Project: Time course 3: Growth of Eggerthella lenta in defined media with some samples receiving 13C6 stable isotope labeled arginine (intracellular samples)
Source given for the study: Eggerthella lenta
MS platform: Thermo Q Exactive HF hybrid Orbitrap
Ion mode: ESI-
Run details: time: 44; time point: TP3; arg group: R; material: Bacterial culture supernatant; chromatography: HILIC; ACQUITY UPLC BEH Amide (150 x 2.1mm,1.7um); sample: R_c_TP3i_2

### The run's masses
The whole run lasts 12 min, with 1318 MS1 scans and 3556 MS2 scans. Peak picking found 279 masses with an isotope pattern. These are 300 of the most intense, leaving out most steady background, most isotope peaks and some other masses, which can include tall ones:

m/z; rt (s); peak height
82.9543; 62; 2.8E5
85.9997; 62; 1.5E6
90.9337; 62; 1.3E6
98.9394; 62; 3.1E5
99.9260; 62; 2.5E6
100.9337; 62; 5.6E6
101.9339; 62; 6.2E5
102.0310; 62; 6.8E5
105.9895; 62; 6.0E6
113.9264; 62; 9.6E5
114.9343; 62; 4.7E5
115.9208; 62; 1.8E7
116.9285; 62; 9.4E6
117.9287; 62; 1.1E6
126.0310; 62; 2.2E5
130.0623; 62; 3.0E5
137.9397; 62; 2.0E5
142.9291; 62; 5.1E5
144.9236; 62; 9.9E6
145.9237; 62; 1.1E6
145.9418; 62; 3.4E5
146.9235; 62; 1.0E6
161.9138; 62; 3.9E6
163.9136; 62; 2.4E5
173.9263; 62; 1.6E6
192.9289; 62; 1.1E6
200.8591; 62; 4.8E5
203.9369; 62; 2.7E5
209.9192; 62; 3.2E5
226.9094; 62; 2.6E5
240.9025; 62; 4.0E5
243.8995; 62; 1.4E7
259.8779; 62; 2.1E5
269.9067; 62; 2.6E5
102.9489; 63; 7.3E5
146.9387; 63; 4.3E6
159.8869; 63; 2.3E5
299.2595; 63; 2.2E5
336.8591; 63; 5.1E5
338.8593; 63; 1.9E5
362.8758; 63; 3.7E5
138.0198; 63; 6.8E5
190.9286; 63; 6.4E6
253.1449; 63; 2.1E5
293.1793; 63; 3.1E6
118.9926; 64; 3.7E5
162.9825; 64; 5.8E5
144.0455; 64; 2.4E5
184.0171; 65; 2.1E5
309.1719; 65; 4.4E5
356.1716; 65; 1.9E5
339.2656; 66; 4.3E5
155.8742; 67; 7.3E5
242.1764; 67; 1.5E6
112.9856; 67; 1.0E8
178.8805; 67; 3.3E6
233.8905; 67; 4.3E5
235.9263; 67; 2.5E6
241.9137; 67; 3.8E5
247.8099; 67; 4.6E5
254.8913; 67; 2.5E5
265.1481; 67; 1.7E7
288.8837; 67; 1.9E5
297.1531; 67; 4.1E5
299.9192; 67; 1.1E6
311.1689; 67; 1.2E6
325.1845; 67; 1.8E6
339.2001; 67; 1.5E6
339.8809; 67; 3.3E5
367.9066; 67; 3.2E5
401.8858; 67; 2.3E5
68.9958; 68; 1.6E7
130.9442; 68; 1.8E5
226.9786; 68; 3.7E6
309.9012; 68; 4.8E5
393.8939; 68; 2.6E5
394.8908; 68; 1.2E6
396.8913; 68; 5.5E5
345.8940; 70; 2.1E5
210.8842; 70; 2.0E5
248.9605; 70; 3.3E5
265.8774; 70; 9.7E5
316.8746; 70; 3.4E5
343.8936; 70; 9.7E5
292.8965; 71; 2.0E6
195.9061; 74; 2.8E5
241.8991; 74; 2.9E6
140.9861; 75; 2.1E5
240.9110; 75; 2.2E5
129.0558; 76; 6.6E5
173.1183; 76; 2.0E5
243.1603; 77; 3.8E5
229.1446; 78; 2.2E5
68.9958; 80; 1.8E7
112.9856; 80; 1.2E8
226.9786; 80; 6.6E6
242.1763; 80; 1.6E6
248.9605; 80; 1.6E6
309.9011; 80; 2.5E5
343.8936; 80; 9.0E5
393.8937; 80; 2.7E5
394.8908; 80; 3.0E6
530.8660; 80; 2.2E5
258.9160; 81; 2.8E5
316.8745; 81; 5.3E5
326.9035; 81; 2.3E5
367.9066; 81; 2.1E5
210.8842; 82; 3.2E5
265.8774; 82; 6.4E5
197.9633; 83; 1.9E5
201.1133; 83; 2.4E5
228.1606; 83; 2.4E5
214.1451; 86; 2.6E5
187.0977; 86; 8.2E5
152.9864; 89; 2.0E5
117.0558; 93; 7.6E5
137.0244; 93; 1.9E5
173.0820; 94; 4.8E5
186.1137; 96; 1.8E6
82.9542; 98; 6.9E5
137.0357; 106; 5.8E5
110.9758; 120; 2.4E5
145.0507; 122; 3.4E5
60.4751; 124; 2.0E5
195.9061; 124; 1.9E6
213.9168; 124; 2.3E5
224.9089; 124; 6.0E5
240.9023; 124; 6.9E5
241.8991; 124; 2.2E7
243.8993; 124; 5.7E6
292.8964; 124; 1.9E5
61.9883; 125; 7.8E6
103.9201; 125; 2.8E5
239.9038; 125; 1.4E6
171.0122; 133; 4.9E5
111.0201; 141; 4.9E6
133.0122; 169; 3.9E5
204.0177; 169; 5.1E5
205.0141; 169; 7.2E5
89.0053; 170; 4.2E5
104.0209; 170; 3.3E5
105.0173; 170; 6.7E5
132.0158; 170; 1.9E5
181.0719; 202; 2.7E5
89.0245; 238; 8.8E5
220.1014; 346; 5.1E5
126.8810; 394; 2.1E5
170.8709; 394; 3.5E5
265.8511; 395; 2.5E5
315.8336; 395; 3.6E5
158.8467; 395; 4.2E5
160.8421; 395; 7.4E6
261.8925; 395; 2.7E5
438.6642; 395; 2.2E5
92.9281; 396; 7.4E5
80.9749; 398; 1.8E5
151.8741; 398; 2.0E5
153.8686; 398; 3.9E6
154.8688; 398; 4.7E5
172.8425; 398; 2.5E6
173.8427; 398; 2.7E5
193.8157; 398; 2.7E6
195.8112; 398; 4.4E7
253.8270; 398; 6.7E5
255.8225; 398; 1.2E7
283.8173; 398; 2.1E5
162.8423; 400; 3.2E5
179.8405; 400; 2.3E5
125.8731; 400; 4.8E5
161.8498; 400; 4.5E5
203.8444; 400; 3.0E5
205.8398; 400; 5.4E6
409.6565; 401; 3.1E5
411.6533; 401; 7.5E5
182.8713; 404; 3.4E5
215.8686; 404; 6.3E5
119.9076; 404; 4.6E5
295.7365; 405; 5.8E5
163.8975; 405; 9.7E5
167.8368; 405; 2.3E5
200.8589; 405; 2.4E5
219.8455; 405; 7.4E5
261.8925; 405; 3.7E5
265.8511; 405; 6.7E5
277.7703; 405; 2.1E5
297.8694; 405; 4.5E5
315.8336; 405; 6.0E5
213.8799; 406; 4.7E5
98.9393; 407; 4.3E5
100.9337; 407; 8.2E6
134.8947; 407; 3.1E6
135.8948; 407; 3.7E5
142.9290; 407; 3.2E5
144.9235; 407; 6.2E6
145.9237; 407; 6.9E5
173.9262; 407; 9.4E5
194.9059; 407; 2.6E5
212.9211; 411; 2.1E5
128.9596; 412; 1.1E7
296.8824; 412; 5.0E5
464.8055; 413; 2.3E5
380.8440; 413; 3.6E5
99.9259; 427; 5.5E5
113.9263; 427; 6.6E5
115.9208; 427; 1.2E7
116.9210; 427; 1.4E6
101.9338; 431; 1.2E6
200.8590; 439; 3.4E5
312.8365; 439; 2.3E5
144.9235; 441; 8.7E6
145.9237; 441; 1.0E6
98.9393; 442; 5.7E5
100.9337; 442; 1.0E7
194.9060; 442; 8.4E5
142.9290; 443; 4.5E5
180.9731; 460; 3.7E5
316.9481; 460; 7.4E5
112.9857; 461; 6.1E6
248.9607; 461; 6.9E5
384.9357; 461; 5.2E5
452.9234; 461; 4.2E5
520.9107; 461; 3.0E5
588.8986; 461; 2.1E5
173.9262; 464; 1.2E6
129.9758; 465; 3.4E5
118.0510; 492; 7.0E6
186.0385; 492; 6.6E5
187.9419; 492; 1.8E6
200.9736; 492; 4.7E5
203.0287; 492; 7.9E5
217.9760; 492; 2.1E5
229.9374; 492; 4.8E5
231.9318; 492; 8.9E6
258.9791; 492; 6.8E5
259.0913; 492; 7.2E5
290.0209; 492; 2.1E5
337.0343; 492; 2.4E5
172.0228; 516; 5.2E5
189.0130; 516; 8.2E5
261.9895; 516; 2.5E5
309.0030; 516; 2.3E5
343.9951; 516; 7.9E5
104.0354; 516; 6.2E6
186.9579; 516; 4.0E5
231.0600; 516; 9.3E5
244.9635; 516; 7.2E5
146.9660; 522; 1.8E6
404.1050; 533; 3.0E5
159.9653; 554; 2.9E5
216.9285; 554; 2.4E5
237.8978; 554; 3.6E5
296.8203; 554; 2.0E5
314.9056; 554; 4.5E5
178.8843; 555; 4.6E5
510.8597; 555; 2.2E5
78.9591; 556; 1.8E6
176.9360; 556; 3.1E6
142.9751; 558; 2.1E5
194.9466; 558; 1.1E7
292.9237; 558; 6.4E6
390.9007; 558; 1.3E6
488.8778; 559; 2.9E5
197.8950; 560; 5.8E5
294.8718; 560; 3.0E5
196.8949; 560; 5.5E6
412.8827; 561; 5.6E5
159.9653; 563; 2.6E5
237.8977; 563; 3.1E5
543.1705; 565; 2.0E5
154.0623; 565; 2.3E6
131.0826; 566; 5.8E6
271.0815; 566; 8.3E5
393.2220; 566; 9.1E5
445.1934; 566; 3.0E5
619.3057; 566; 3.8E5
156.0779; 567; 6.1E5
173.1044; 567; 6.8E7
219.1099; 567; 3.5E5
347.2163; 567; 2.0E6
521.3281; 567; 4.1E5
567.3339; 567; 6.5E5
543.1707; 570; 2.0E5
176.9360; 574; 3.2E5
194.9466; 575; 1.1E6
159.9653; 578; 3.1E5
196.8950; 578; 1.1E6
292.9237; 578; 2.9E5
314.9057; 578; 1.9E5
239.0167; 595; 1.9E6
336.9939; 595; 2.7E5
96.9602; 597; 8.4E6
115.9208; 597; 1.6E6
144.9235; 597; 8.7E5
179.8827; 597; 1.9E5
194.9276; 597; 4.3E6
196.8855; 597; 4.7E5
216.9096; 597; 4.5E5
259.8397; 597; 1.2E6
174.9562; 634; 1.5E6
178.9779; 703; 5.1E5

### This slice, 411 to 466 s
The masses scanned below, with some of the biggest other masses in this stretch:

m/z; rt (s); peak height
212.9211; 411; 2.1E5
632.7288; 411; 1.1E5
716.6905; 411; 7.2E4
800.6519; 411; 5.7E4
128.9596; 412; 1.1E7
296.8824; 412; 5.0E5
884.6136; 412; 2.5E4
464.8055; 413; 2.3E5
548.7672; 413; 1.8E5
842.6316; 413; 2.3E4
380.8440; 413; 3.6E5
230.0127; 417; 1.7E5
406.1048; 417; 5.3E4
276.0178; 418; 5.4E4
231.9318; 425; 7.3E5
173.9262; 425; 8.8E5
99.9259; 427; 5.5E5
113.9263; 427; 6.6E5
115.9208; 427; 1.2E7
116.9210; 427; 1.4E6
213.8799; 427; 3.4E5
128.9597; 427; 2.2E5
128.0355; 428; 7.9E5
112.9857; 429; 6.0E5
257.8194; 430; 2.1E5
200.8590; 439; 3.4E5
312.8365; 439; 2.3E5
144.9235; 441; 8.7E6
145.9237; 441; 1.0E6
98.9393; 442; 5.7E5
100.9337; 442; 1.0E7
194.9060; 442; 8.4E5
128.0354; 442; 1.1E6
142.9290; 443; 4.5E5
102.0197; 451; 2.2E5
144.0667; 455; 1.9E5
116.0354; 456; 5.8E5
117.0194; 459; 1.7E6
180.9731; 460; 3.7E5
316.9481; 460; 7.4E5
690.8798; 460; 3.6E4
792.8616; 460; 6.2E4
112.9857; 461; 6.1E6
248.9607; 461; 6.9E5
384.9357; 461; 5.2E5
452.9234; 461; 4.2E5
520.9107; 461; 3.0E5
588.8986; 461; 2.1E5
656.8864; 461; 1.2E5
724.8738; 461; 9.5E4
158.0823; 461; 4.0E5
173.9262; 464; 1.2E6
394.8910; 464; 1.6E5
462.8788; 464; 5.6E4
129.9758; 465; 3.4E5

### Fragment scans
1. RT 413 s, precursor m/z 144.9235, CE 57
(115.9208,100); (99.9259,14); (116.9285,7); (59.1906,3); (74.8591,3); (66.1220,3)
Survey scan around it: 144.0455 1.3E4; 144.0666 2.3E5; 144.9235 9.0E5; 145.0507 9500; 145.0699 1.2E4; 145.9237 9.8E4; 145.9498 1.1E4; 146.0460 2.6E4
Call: Reads as inorganic or metal-containing ion.

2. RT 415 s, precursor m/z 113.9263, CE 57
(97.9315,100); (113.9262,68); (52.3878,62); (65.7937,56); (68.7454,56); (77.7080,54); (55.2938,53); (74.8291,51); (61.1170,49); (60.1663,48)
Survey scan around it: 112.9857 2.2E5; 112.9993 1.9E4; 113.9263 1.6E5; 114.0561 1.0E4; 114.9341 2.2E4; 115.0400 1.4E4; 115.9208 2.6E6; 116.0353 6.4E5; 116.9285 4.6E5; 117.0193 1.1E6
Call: Reads as inorganic or metal-containing ion. This scan alone may not settle the call.

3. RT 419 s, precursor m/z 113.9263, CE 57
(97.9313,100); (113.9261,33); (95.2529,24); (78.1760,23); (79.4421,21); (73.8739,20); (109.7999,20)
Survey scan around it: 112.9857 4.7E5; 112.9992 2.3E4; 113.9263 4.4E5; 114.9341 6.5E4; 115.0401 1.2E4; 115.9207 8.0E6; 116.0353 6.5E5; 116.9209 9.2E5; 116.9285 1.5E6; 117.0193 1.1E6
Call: Reads as inorganic or metal-containing ion. This scan alone may not settle the call.

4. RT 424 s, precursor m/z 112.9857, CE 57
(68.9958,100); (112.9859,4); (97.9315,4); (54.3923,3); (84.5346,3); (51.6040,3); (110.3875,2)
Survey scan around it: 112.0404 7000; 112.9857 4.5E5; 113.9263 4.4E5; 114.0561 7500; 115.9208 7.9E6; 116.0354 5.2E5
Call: [M-H]- of C2HF3O2, probably Trifluoroacetic acid, O=C(O)C(F)(F)F.
Fragment ions:
  68.9958 = CF3- (CO2 lost)
  112.9859 = C2F3O2- (precursor)
Structure candidates for C2HF3O2 [M-H]-, most likely first:
  Trifluoroacetic acid, O=C(O)C(F)(F)F, p=0.82
  other, p=0.18

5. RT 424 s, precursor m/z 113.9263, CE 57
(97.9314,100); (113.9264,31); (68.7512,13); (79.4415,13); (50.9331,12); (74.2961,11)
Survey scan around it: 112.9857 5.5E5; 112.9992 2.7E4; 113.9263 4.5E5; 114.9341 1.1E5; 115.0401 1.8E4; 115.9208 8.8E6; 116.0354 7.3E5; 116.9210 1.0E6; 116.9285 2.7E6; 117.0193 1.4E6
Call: Reads as inorganic or metal-containing ion. This scan alone may not settle the call.

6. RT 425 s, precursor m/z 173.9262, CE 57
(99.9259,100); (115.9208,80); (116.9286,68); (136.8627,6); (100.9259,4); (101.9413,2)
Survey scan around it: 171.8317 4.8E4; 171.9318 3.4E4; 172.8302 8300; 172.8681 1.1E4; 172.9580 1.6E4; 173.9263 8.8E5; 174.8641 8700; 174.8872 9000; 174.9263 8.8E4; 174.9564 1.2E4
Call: Reads as inorganic or metal-containing ion.

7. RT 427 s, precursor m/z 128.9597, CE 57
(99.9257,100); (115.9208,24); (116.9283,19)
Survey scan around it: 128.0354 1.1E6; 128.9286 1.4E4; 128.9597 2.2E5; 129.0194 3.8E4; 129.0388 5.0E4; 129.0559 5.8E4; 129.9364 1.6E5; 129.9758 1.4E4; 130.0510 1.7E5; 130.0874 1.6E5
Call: Reads as inorganic or metal-containing ion.

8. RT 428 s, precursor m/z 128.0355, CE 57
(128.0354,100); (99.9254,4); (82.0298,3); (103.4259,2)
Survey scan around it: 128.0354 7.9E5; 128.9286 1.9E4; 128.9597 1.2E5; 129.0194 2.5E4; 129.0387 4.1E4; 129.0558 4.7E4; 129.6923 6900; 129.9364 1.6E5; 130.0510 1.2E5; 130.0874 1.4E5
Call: Ion formula C5H6NO3-; adduct and structure open. This scan alone may not settle the call.

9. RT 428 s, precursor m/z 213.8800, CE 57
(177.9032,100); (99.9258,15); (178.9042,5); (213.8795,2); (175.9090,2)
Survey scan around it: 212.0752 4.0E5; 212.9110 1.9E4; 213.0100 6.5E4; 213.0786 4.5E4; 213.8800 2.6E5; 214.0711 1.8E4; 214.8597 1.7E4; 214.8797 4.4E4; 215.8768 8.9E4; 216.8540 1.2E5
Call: Reads as inorganic or metal-containing ion.

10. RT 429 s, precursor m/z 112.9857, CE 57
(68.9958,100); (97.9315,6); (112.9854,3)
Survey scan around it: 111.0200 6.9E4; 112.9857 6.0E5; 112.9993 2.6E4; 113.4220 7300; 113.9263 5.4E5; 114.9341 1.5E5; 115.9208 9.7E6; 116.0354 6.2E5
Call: [M-H]- of C2HF3O2, probably Trifluoroacetic acid, O=C(O)C(F)(F)F. Class: Carboxylic acids and derivatives.
Fragment ions:
  68.9958 = CF3- (CO2 lost)
  112.9854 = C2F3O2- (precursor)
Structure candidates for C2HF3O2 [M-H]-, most likely first:
  Trifluoroacetic acid, O=C(O)C(F)(F)F, p=0.82
  other, p=0.18

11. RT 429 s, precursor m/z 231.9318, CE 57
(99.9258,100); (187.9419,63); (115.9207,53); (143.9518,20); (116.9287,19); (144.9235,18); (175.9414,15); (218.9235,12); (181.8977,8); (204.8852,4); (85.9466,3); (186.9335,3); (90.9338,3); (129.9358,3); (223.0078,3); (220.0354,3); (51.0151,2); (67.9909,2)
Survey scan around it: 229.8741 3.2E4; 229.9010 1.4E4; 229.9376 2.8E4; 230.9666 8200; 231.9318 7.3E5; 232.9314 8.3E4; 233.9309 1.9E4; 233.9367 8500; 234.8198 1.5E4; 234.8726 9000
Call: Reads as inorganic or metal-containing ion.

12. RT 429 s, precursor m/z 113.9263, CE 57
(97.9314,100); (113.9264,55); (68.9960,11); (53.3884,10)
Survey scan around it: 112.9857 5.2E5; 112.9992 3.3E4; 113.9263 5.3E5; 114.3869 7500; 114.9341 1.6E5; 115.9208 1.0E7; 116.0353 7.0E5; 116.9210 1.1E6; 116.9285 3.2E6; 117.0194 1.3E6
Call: Reads as inorganic or metal-containing ion. This scan alone may not settle the call.

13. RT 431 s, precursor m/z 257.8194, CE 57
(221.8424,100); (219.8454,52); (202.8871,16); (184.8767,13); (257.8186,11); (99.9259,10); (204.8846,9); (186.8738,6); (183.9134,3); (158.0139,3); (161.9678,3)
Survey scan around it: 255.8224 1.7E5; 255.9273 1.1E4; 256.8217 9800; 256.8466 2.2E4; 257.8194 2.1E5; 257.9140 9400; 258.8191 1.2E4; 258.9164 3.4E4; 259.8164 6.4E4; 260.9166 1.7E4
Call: Reads as inorganic or metal-containing ion.

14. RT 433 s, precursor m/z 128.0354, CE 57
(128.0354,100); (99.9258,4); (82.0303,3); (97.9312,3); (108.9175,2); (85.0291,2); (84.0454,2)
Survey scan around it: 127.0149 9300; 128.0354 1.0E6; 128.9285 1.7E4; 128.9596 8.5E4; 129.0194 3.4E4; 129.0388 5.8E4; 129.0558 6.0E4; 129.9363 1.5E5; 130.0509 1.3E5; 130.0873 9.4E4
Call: Ion formula C5H6NO3-; adduct and structure open.

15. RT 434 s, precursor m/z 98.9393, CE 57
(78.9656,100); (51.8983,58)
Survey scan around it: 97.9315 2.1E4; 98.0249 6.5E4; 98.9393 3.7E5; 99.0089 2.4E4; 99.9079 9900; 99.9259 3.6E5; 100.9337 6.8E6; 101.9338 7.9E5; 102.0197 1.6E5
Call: Reads as inorganic or metal-containing ion. This scan alone may not settle the call.

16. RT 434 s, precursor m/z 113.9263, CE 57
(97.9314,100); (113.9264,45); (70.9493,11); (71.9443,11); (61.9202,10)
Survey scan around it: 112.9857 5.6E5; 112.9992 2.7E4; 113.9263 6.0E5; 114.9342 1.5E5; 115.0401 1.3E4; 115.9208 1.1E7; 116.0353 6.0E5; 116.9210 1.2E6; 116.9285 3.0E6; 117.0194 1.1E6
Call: Reads as inorganic or metal-containing ion.

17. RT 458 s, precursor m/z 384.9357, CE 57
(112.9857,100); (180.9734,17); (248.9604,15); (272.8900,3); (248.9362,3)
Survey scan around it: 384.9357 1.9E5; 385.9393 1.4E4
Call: Likely salt cluster ion: C6O6F9Na2-.

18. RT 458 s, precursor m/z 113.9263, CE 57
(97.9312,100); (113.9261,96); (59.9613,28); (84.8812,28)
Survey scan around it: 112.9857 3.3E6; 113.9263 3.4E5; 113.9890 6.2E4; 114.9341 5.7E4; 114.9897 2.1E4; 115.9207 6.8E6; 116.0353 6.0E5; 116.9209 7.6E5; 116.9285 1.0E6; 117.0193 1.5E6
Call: Reads as inorganic or metal-containing ion. This scan alone may not settle the call.

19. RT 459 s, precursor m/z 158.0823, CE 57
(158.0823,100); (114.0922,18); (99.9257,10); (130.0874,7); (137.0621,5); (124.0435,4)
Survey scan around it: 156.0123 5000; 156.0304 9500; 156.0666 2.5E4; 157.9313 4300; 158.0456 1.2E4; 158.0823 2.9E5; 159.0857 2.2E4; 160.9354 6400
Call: C7H12NO3-; most likely C7H13NO3 as [M-H]-. No structure assigned.
Fragment ions:
  114.0922 = C6H12NO- (CO2 lost)
  130.0874 = C6H12NO2- (CO lost)
  158.0823 = C7H12NO3- (precursor)
Structure candidates for C7H13NO3 [M-H]-, most likely first:
  2-formamido-4-methylpentanoic acid, CC(C)CC(NC=O)C(=O)O, p=0.14
  2-formamido-3-methylpentanoic acid, CCC(C)C(NC=O)C(=O)O, p=0.05
  4-formamidohexanoic acid, CCC(CCC(=O)O)NC=O, p=0.04
  other, p=0.77

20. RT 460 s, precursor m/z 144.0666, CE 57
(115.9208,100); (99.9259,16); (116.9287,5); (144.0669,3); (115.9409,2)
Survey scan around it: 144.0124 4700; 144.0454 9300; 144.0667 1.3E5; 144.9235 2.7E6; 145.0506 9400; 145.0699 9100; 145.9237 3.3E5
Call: Ion formula probably C6H10NO3-. Possibly formed in the source. Much of the strong signal is not assigned to this ion.

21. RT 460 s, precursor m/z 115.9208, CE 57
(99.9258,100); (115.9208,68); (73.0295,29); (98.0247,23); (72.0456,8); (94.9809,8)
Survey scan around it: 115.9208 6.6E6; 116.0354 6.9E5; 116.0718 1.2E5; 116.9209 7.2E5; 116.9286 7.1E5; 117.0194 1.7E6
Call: Unknown.

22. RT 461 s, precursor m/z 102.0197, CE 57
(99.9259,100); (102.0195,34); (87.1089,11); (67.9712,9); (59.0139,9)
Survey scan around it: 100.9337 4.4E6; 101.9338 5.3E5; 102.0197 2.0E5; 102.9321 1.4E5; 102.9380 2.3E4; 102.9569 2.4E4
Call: Ion formula C3H4NO3-; adduct and structure open. This scan alone may not settle the call. The spectrum may be mixed.

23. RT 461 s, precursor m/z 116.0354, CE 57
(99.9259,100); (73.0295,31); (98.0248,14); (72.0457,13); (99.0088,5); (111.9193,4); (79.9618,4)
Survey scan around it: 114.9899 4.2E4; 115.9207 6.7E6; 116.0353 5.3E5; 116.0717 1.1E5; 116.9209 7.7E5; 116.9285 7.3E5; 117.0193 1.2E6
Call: Ion formula C4H6NO3-; adduct and structure open. The spectrum may be mixed.

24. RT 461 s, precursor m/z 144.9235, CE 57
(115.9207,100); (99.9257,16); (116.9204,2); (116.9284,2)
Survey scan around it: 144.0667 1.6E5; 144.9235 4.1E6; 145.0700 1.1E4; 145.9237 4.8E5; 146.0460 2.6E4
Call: Reads as inorganic or metal-containing ion.

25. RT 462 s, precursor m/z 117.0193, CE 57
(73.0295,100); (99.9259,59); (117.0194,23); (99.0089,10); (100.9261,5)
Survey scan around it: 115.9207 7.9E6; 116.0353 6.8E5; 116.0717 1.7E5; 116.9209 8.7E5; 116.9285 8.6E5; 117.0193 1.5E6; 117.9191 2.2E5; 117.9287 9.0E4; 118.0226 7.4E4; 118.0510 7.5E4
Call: [M-H]- of C4H6O4, probably Succinic acid, O=C(O)CCC(=O)O. The spectrum may be mixed.
Fragment ions:
  73.0295 = C3H5O2- (CO2 lost)
  99.0089 = C4H3O3- (H2O lost)
  117.0194 = C4H5O4- (precursor)
Structure candidates for C4H6O4 [M-H]-, most likely first:
  Succinic acid, O=C(O)CCC(=O)O, p=0.75
  other, p=0.25

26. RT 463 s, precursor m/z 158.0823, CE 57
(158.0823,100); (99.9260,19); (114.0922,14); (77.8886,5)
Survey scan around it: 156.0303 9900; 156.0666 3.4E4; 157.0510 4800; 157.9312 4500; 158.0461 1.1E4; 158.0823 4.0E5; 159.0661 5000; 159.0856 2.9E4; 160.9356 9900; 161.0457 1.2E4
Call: Ion formula probably C7H12NO3-.

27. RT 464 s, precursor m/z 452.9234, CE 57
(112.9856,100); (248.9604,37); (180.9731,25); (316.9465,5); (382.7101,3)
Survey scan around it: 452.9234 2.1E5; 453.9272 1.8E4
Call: Reads as inorganic or metal-containing ion.

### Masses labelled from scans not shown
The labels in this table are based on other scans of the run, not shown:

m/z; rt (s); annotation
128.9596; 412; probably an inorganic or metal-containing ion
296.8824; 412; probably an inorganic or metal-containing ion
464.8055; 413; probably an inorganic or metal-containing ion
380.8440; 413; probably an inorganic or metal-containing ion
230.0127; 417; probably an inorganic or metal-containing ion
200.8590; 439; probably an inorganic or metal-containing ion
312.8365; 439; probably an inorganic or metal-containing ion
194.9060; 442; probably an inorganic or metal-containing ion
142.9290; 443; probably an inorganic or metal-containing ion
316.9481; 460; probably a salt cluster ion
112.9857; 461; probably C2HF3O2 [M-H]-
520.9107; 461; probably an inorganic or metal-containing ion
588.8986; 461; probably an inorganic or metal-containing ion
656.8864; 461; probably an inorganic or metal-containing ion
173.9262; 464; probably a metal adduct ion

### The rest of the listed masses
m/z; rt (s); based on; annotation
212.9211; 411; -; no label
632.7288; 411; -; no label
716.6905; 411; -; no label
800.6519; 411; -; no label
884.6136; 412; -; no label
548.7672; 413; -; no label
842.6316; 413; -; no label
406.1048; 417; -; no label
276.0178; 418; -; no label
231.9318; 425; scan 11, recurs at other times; probably an inorganic or metal-containing ion (perhaps background, or a peak's tail)
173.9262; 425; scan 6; probably an inorganic or metal-containing ion
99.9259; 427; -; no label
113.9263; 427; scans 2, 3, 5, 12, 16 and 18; probably an inorganic or metal-containing ion
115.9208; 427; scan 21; no label
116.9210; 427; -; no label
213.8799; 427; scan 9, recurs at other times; probably an inorganic or metal-containing ion (perhaps background, or a peak's tail)
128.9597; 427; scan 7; probably an inorganic or metal-containing ion
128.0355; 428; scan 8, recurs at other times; probably C5H6NO3- (perhaps background, or a peak's tail)
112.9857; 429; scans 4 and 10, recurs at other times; likely Trifluoroacetic acid, C2HF3O2 [M-H]-, usually a lab contaminant (perhaps background, or a peak's tail)
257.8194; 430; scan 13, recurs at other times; probably an inorganic or metal-containing ion (perhaps background, or a peak's tail)
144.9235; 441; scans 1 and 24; probably an inorganic or metal-containing ion
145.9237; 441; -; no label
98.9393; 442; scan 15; probably an inorganic or metal-containing ion
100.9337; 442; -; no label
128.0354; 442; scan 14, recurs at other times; probably C5H6NO3- (perhaps background, or a peak's tail)
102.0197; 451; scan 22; probably C3H4NO3- (the spectrum may be mixed)
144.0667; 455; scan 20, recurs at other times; tentatively C6H10NO3- (the spectrum may be mixed) (perhaps background, or a peak's tail)
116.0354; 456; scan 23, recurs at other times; probably C4H6NO3- (the spectrum may be mixed) (perhaps background, or a peak's tail)
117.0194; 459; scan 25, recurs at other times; likely Succinic acid, C4H6O4 [M-H]- (the spectrum may be mixed) (perhaps background, or a peak's tail)
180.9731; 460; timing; probably [M-H+HCOONa]- of the molecule that gives 112.9857 (C2HF3O2)
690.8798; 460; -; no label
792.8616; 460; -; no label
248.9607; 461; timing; probably [2M+Na-2H]- of the molecule that gives 112.9857 (C2HF3O2)
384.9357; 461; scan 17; probably a salt cluster ion
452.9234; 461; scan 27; probably an inorganic or metal-containing ion
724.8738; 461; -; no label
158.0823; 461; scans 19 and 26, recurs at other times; probably C7H13NO3 [M-H]- (perhaps background, or a peak's tail)
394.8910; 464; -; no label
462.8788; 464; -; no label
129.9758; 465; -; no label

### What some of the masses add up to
- At 461 s, 3 masses probably come from one molecule, C2HF3O2: 112.9857 [M-H]-, 180.9731 [M-H+HCOONa]- and 248.9607 [2M+Na-2H]-.